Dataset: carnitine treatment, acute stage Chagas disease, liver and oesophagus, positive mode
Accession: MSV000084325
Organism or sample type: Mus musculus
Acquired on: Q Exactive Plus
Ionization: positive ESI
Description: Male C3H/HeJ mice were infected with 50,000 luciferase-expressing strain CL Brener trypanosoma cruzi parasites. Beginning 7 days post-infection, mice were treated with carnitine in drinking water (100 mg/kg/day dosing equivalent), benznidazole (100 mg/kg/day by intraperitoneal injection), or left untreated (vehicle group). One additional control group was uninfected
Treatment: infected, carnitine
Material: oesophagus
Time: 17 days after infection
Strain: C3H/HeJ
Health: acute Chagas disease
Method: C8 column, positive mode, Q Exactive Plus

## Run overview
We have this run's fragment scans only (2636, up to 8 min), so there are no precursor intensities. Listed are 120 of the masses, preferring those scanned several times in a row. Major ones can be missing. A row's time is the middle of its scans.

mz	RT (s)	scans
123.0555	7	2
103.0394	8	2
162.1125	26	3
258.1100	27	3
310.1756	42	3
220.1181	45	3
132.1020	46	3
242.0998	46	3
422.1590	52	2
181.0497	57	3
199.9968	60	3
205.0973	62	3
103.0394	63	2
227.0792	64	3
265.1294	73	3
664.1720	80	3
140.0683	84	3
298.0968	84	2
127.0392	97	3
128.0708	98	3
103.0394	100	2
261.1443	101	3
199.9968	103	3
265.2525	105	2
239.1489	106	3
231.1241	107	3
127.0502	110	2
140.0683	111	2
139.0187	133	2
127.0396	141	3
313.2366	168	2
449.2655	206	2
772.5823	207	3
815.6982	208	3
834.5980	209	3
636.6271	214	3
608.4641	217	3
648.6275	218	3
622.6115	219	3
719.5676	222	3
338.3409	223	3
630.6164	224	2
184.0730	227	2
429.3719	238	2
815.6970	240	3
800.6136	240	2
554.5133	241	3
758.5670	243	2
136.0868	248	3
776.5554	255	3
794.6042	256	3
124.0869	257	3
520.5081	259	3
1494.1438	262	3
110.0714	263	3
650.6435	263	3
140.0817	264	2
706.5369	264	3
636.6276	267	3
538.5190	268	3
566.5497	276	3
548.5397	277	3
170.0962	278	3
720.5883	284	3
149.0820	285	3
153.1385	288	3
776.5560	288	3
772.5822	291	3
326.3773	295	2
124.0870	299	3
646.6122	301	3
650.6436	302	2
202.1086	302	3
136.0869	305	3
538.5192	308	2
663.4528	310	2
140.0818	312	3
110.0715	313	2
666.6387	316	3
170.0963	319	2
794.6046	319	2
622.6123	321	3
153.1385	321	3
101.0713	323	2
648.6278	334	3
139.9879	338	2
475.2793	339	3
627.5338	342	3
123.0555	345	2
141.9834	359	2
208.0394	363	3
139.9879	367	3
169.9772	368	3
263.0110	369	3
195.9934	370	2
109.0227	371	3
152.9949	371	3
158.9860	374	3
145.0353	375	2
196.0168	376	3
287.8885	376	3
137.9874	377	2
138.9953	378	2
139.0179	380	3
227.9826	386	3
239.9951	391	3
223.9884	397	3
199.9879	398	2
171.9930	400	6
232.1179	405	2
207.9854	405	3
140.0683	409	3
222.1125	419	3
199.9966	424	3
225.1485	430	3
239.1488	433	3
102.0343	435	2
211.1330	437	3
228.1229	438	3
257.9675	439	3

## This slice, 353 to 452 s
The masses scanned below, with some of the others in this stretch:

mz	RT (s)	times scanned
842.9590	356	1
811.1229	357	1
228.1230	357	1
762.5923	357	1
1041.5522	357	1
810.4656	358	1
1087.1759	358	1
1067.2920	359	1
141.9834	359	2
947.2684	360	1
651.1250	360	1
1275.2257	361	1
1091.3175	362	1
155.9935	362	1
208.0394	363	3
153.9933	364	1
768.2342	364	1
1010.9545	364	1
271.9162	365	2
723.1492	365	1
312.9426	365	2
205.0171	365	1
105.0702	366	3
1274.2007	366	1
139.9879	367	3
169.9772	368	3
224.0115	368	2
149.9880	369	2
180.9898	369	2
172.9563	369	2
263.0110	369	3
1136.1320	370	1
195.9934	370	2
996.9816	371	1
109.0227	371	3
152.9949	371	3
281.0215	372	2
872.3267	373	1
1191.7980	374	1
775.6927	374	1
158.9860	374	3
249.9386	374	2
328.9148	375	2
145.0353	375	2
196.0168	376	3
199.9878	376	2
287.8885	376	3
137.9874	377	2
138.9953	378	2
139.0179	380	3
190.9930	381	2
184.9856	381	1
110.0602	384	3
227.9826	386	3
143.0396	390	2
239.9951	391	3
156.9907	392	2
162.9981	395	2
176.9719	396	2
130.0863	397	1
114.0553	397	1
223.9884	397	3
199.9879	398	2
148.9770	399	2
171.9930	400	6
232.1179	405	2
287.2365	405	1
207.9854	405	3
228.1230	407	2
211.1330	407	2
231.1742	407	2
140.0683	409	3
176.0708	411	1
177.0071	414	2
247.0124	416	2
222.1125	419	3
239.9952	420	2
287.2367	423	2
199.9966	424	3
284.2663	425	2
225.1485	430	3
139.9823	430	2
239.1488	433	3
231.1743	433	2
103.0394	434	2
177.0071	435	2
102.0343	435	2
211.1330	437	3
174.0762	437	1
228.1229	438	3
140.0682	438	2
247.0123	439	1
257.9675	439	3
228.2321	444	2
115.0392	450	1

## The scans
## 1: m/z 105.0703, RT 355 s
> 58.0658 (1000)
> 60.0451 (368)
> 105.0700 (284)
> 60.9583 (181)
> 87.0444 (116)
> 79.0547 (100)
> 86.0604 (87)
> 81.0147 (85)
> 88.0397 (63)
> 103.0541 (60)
Best ion formula, uncertain: C8H9+. The call may need more than this one scan. Some main peaks are unassigned, so the spectrum may be mixed.

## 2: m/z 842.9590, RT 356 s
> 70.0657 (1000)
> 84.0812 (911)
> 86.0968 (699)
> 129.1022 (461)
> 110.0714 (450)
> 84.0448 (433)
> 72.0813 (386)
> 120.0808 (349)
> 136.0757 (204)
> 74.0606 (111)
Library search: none. No confident formula. By mass alone: 120.0808 C8H10N+, 86.0968 C5H12N+, 84.0812 C5H10N+, 84.0448 C4H6NO+, 74.0606 C3H8NO+, 72.0813 C4H10N+, 70.0657 C4H8N+. Possible markers: 120.0808 (phenylalanine immonium), 86.0968 (leucine or isoleucine immonium), 84.0812 (lysine or pipecolate immonium).

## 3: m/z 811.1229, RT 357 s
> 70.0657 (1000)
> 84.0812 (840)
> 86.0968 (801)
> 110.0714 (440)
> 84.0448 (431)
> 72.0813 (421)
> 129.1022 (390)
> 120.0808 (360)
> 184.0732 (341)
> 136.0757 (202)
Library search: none. No confident formula. By mass alone: 120.0808 C8H10N+, 86.0968 C5H12N+, 84.0812 C5H10N+, 84.0448 C4H6NO+, 72.0813 C4H10N+, 70.0657 C4H8N+. Possible markers: 120.0808 (phenylalanine immonium), 84.0812 (lysine or pipecolate immonium), 84.0448 (glutamate or glutamine fragment).

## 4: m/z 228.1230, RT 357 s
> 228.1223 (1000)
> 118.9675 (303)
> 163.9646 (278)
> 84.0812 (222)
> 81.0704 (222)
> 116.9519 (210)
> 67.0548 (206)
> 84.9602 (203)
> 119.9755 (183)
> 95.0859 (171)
Ion formula C11H18NO4+; adduct and structure open. A better scan would help confirm this. Confidence 0.96.
Annotated peaks: m/z 67.0548 C5H7+ (C6H11NO4 lost); m/z 81.0704 C6H9+ (C5H9NO4 lost); m/z 84.0812 C5H10N+ (C6H8O4 lost); m/z 95.0859 C7H11+ (C4H7NO4 lost); m/z 228.1223 C11H18NO4+ (precursor)

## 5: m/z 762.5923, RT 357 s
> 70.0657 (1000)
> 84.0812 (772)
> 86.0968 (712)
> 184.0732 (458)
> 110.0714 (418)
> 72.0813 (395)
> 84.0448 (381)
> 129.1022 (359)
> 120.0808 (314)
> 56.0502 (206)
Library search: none. No confident formula. By mass alone: 120.0808 C8H10N+, 86.0968 C5H12N+, 84.0812 C5H10N+, 84.0448 C4H6NO+, 72.0813 C4H10N+, 70.0657 C4H8N+, 56.0502 C3H6N+. Possible markers: 120.0808 (phenylalanine immonium), 84.0812 (lysine or pipecolate immonium), 84.0448 (glutamate or glutamine fragment).

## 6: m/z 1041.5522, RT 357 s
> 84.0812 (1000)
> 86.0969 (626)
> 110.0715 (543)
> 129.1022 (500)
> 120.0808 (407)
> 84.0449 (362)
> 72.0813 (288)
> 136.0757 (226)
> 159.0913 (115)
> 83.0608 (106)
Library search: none. No confident formula. By mass alone: 159.0913 C10H11N2+, 120.0808 C8H10N+, 86.0969 C5H12N+, 84.0812 C5H10N+, 84.0449 C4H6NO+, 83.0608 C4H7N2+, 72.0813 C4H10N+. Possible markers: 120.0808 (phenylalanine immonium), 86.0969 (leucine or isoleucine immonium), 84.0812 (lysine or pipecolate immonium).

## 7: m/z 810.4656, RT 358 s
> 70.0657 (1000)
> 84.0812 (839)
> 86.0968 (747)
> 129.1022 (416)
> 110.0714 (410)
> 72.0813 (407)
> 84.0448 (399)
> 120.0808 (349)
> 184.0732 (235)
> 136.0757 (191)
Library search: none. No confident formula. By mass alone: 120.0808 C8H10N+, 86.0968 C5H12N+, 84.0812 C5H10N+, 84.0448 C4H6NO+, 72.0813 C4H10N+, 70.0657 C4H8N+. Possible markers: 120.0808 (phenylalanine immonium), 84.0812 (lysine or pipecolate immonium), 84.0448 (glutamate or glutamine fragment).

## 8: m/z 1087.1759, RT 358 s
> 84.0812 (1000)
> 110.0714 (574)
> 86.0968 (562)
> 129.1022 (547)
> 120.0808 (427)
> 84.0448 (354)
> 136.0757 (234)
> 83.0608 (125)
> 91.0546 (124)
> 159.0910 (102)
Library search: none. No confident formula. By mass alone: 159.0910 C10H11N2+, 120.0808 C8H10N+, 91.0546 C7H7+, 86.0968 C5H12N+, 84.0812 C5H10N+, 84.0448 C4H6NO+, 83.0608 C4H7N2+. Possible markers: 120.0808 (phenylalanine immonium), 86.0968 (leucine or isoleucine immonium), 84.0812 (lysine or pipecolate immonium).

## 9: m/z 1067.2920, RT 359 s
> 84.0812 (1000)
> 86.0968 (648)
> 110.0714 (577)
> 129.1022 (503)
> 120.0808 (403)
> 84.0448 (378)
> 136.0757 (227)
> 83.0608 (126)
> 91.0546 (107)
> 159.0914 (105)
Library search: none. No confident formula. By mass alone: 159.0914 C10H11N2+, 120.0808 C8H10N+, 91.0546 C7H7+, 86.0968 C5H12N+, 84.0812 C5H10N+, 84.0448 C4H6NO+, 83.0608 C4H7N2+. Possible markers: 120.0808 (phenylalanine immonium), 86.0968 (leucine or isoleucine immonium), 84.0812 (lysine or pipecolate immonium).

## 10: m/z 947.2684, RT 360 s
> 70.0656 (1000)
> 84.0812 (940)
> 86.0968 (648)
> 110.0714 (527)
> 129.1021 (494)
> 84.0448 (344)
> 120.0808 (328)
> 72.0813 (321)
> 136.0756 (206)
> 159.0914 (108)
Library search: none. No confident formula. By mass alone: 159.0914 C10H11N2+, 120.0808 C8H10N+, 86.0968 C5H12N+, 84.0812 C5H10N+, 84.0448 C4H6NO+, 72.0813 C4H10N+, 70.0656 C4H8N+. Possible markers: 120.0808 (phenylalanine immonium), 86.0968 (leucine or isoleucine immonium), 84.0812 (lysine or pipecolate immonium).

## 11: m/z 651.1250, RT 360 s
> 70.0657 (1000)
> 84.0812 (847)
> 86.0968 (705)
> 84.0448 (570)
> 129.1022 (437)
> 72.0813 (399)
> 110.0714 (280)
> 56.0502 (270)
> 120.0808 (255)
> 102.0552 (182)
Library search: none. No confident formula. By mass alone: 120.0808 C8H10N+, 102.0552 C4H8NO2+, 86.0968 C5H12N+, 84.0812 C5H10N+, 84.0448 C4H6NO+, 72.0813 C4H10N+, 70.0657 C4H8N+, 56.0502 C3H6N+. Possible markers: 120.0808 (phenylalanine immonium), 86.0968 (leucine or isoleucine immonium), 84.0812 (lysine or pipecolate immonium).

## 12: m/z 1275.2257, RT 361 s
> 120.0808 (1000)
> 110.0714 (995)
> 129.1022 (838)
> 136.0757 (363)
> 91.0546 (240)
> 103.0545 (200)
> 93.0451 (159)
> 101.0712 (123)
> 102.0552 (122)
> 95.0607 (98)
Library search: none. No confident formula. By mass alone: 120.0808 C8H10N+, 103.0545 C8H7+, 102.0552 C4H8NO2+, 101.0712 C4H9N2O+, 95.0607 C5H7N2+, 93.0451 C5H5N2+, 91.0546 C7H7+. Possible markers: 120.0808 (phenylalanine immonium), 91.0546 (benzyl or tropylium).

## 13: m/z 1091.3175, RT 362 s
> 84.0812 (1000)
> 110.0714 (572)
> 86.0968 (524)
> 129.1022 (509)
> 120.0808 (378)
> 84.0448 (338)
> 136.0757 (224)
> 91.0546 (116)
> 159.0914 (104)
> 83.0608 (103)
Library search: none. No confident formula. By mass alone: 159.0914 C10H11N2+, 120.0808 C8H10N+, 91.0546 C7H7+, 86.0968 C5H12N+, 84.0812 C5H10N+, 84.0448 C4H6NO+, 83.0608 C4H7N2+. Possible markers: 120.0808 (phenylalanine immonium), 86.0968 (leucine or isoleucine immonium), 84.0812 (lysine or pipecolate immonium).

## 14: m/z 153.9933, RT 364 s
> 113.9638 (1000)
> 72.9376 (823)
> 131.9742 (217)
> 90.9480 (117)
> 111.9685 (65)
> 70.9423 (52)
Reads as inorganic or metal-containing ion. Confidence 0.80.

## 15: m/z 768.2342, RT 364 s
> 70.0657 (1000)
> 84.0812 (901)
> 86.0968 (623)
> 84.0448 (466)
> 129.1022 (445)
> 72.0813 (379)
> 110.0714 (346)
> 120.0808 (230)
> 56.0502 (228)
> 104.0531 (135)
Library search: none. No confident formula. By mass alone: 120.0808 C8H10N+, 86.0968 C5H12N+, 84.0812 C5H10N+, 84.0448 C4H6NO+, 72.0813 C4H10N+, 70.0657 C4H8N+, 56.0502 C3H6N+. Possible markers: 120.0808 (phenylalanine immonium), 86.0968 (leucine or isoleucine immonium), 84.0812 (lysine or pipecolate immonium).

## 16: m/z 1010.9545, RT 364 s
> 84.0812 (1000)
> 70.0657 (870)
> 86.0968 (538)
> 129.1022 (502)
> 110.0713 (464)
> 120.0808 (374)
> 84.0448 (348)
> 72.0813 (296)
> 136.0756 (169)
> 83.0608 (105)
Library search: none. No confident formula. By mass alone: 120.0808 C8H10N+, 110.0713 C5H8N3+, 86.0968 C5H12N+, 84.0812 C5H10N+, 84.0448 C4H6NO+, 83.0608 C4H7N2+, 72.0813 C4H10N+, 70.0657 C4H8N+. Possible markers: 120.0808 (phenylalanine immonium), 110.0713 (histidine immonium), 86.0968 (leucine or isoleucine immonium).

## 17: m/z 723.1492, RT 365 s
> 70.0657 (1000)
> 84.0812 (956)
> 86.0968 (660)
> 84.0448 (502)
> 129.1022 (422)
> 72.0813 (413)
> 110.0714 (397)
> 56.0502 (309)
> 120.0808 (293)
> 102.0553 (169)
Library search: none. No confident formula. By mass alone: 120.0808 C8H10N+, 102.0553 C4H8NO2+, 86.0968 C5H12N+, 84.0812 C5H10N+, 84.0448 C4H6NO+, 72.0813 C4H10N+, 70.0657 C4H8N+, 56.0502 C3H6N+. Possible markers: 120.0808 (phenylalanine immonium), 86.0968 (leucine or isoleucine immonium), 84.0812 (lysine or pipecolate immonium).

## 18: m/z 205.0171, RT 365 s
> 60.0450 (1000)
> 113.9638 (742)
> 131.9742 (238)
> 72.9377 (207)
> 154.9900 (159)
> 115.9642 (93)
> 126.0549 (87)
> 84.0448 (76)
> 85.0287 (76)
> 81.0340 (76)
Probably not a sample metabolite as such: iron adduct ion, FeC7H9N4+. Confidence 0.87.

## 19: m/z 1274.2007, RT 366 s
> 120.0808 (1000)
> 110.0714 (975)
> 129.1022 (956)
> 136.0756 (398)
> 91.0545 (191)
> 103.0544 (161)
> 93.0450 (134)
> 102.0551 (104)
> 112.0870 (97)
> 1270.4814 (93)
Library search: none. No confident formula. By mass alone: 120.0808 C8H10N+, 103.0544 C8H7+, 102.0551 C4H8NO2+, 93.0450 C5H5N2+, 91.0545 C7H7+. Possible markers: 120.0808 (phenylalanine immonium), 91.0545 (benzyl or tropylium).

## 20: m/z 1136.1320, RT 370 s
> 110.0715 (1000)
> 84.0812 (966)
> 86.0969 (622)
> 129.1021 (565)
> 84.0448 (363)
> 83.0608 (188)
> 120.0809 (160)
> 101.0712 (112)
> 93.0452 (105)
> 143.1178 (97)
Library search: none. No confident formula. By mass alone: 120.0809 C8H10N+, 101.0712 C4H9N2O+, 93.0452 C5H5N2+, 86.0969 C5H12N+, 84.0812 C5H10N+, 84.0448 C4H6NO+, 83.0608 C4H7N2+. Possible markers: 120.0809 (phenylalanine immonium), 86.0969 (leucine or isoleucine immonium), 84.0812 (lysine or pipecolate immonium).

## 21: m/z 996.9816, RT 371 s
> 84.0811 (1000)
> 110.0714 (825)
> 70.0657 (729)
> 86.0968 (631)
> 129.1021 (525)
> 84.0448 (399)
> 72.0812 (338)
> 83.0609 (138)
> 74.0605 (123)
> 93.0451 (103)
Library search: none. No confident formula. By mass alone: 93.0451 C5H5N2+, 86.0968 C5H12N+, 84.0811 C5H10N+, 84.0448 C4H6NO+, 83.0609 C4H7N2+, 74.0605 C3H8NO+, 72.0812 C4H10N+, 70.0657 C4H8N+. Possible markers: 86.0968 (leucine or isoleucine immonium), 84.0811 (lysine or pipecolate immonium), 84.0448 (glutamate or glutamine fragment).

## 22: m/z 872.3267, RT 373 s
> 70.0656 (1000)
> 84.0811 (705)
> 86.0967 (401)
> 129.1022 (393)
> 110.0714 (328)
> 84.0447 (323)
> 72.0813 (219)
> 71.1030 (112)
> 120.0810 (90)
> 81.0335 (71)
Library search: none. No confident formula. By mass alone: 120.0810 C8H10N+, 86.0967 C5H12N+, 84.0811 C5H10N+, 84.0447 C4H6NO+, 72.0813 C4H10N+, 70.0656 C4H8N+. Possible markers: 86.0967 (leucine or isoleucine immonium), 84.0811 (lysine or pipecolate immonium), 84.0447 (glutamate or glutamine fragment).

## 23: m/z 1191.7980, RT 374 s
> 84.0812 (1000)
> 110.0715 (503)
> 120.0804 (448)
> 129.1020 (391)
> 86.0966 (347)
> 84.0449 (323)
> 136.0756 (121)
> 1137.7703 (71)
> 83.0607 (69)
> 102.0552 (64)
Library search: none. No confident formula. By mass alone: 120.0804 C8H10N+, 102.0552 C4H8NO2+, 86.0966 C5H12N+, 84.0812 C5H10N+, 84.0449 C4H6NO+, 83.0607 C4H7N2+. Possible markers: 120.0804 (phenylalanine immonium), 86.0966 (leucine or isoleucine immonium), 84.0812 (lysine or pipecolate immonium).

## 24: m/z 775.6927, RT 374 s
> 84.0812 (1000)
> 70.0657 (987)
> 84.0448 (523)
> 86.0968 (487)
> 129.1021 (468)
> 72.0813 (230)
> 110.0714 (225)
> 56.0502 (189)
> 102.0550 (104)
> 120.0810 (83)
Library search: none. No confident formula. By mass alone: 120.0810 C8H10N+, 102.0550 C4H8NO2+, 86.0968 C5H12N+, 84.0812 C5H10N+, 84.0448 C4H6NO+, 72.0813 C4H10N+, 70.0657 C4H8N+, 56.0502 C3H6N+. Possible markers: 86.0968 (leucine or isoleucine immonium), 84.0812 (lysine or pipecolate immonium), 84.0448 (glutamate or glutamine fragment).

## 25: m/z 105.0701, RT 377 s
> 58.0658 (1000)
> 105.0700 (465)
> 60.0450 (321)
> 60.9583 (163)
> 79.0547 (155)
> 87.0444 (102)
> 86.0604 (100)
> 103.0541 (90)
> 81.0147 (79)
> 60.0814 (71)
Best ion formula, uncertain: C8H9+. May be an in-source fragment. Some main peaks are unassigned, so the spectrum may be mixed.

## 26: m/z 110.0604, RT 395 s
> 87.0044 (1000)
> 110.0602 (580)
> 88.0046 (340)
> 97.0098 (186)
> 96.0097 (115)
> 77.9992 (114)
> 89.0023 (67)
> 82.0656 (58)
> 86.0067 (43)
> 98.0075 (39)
Ion formula C6H8NO+; adduct and structure open. A better scan would help confirm this. Some main peaks are unassigned, so the spectrum may be mixed.

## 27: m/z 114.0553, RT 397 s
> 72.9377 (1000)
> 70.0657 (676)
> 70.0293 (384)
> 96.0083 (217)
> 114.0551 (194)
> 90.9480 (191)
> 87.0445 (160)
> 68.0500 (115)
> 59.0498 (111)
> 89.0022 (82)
C5H8NO2+; most likely C5H7NO2 as [M+H]+. No structure assigned. Confidence 0.84.
Annotated peaks: m/z 59.0498 C3H7O+ (C2HNO lost); m/z 68.0500 C4H6N+ (CH2O2 lost); m/z 70.0293 C3H4NO+ (C2H4O lost); m/z 70.0657 C4H8N+ (CO2 lost); m/z 87.0445 C4H7O2+ (HCN lost); m/z 114.0551 C5H8NO2+ (precursor)

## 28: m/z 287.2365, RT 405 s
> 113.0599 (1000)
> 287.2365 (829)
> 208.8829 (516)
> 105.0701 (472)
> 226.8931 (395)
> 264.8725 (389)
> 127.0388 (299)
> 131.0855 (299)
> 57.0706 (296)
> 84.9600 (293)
Ion formula C20H31O+; adduct and structure open. A better scan would help confirm this.

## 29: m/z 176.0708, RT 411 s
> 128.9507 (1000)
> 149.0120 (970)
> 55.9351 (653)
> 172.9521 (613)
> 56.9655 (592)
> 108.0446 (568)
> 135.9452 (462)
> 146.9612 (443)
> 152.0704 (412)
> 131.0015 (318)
Best ion formula, uncertain: C10H10NO2+. The call may need more than this one scan. Some main peaks are unassigned, so the spectrum may be mixed.

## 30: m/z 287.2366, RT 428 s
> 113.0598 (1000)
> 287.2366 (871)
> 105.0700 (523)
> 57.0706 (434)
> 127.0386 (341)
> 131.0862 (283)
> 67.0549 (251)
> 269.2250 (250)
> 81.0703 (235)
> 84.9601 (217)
Ion formula C20H31O+; adduct and structure open. Confidence 0.97.
Annotated peaks: m/z 57.0706 C4H9+; m/z 67.0549 C5H7+; m/z 81.0703 C6H9+; m/z 105.0700 C8H9+ (C12H22O lost); m/z 131.0862 C10H11+ (C10H20O lost); m/z 287.2366 C20H31O+ (precursor)

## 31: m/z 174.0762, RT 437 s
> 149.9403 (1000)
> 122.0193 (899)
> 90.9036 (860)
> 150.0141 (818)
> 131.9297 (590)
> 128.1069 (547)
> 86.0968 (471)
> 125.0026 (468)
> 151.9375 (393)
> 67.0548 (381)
Best ion formula, uncertain: C7H12NO4+. The call may need more than this one scan. Some main peaks are unassigned, so the spectrum may be mixed.

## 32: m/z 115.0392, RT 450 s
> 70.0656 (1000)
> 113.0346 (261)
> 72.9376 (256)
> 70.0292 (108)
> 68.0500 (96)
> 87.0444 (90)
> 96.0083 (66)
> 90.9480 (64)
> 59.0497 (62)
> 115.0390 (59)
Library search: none. No confident formula. By mass alone: 87.0444 C4H7O2+, 70.0292 C3H4NO+, 59.0497 C3H7O+.

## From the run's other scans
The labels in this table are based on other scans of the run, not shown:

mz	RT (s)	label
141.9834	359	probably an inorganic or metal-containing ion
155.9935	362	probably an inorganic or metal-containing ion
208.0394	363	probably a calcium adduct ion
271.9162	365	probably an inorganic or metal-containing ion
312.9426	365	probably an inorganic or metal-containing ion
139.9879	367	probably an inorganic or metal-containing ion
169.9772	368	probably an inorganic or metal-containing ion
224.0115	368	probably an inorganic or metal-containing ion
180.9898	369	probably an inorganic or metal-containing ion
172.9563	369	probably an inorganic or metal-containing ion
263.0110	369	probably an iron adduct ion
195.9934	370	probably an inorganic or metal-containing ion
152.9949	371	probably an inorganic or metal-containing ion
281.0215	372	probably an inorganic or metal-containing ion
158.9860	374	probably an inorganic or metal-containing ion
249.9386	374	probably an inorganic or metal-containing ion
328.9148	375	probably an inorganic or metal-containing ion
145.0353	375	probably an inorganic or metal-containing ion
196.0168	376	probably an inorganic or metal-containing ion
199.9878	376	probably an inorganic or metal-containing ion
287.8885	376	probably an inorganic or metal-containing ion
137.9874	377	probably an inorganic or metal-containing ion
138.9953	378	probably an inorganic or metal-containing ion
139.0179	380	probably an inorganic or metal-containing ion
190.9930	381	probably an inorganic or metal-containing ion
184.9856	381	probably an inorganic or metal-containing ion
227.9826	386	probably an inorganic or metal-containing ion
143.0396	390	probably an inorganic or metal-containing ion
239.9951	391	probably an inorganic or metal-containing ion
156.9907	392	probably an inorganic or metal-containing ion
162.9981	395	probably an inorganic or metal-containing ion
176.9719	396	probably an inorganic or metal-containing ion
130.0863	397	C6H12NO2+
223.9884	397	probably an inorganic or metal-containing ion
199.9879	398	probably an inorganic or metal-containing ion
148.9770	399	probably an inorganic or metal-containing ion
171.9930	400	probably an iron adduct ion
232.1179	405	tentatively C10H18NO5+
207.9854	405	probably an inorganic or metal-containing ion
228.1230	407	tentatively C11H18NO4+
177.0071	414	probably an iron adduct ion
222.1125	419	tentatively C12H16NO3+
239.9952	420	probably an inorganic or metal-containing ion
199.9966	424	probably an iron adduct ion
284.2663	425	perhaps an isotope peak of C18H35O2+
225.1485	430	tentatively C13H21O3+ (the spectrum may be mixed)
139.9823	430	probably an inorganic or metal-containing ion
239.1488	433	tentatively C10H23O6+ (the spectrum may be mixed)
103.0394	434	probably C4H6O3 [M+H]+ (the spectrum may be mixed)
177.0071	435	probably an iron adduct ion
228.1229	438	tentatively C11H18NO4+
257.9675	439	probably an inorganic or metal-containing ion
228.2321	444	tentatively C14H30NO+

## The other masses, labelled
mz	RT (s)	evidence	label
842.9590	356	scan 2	unassigned
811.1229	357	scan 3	unassigned
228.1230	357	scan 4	probably C11H18NO4+
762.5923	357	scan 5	unassigned
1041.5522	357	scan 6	unassigned
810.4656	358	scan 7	unassigned
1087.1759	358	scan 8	unassigned
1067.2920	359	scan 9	unassigned
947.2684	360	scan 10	unassigned
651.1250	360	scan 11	unassigned
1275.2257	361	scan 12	unassigned
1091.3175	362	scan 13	unassigned
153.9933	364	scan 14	probably an inorganic or metal-containing ion
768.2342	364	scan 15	unassigned
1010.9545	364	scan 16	unassigned
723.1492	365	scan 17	unassigned
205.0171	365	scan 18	probably an iron adduct ion
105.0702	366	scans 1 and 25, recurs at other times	tentatively C8H9+ (the spectrum may be mixed) (perhaps background, or a peak's tail)
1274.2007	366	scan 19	unassigned
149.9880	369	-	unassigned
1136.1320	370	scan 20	unassigned
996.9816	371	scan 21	unassigned
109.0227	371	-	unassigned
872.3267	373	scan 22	unassigned
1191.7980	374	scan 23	unassigned
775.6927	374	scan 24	unassigned
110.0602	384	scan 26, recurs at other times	probably C6H8NO+ (the spectrum may be mixed) (perhaps background, or a peak's tail)
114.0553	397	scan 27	probably C5H7NO2 [M+H]+
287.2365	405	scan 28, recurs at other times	probably C20H31O+ (perhaps background, or a peak's tail)
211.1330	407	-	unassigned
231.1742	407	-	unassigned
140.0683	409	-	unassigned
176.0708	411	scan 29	tentatively C10H10NO2+ (the spectrum may be mixed)
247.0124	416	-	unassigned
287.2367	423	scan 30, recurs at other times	C20H31O+ (perhaps background, or a peak's tail)
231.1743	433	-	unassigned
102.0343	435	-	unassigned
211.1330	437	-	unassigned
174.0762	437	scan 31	tentatively C7H12NO4+ (the spectrum may be mixed)
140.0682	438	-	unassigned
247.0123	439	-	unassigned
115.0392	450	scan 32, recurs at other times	unassigned (perhaps background, or a peak's tail)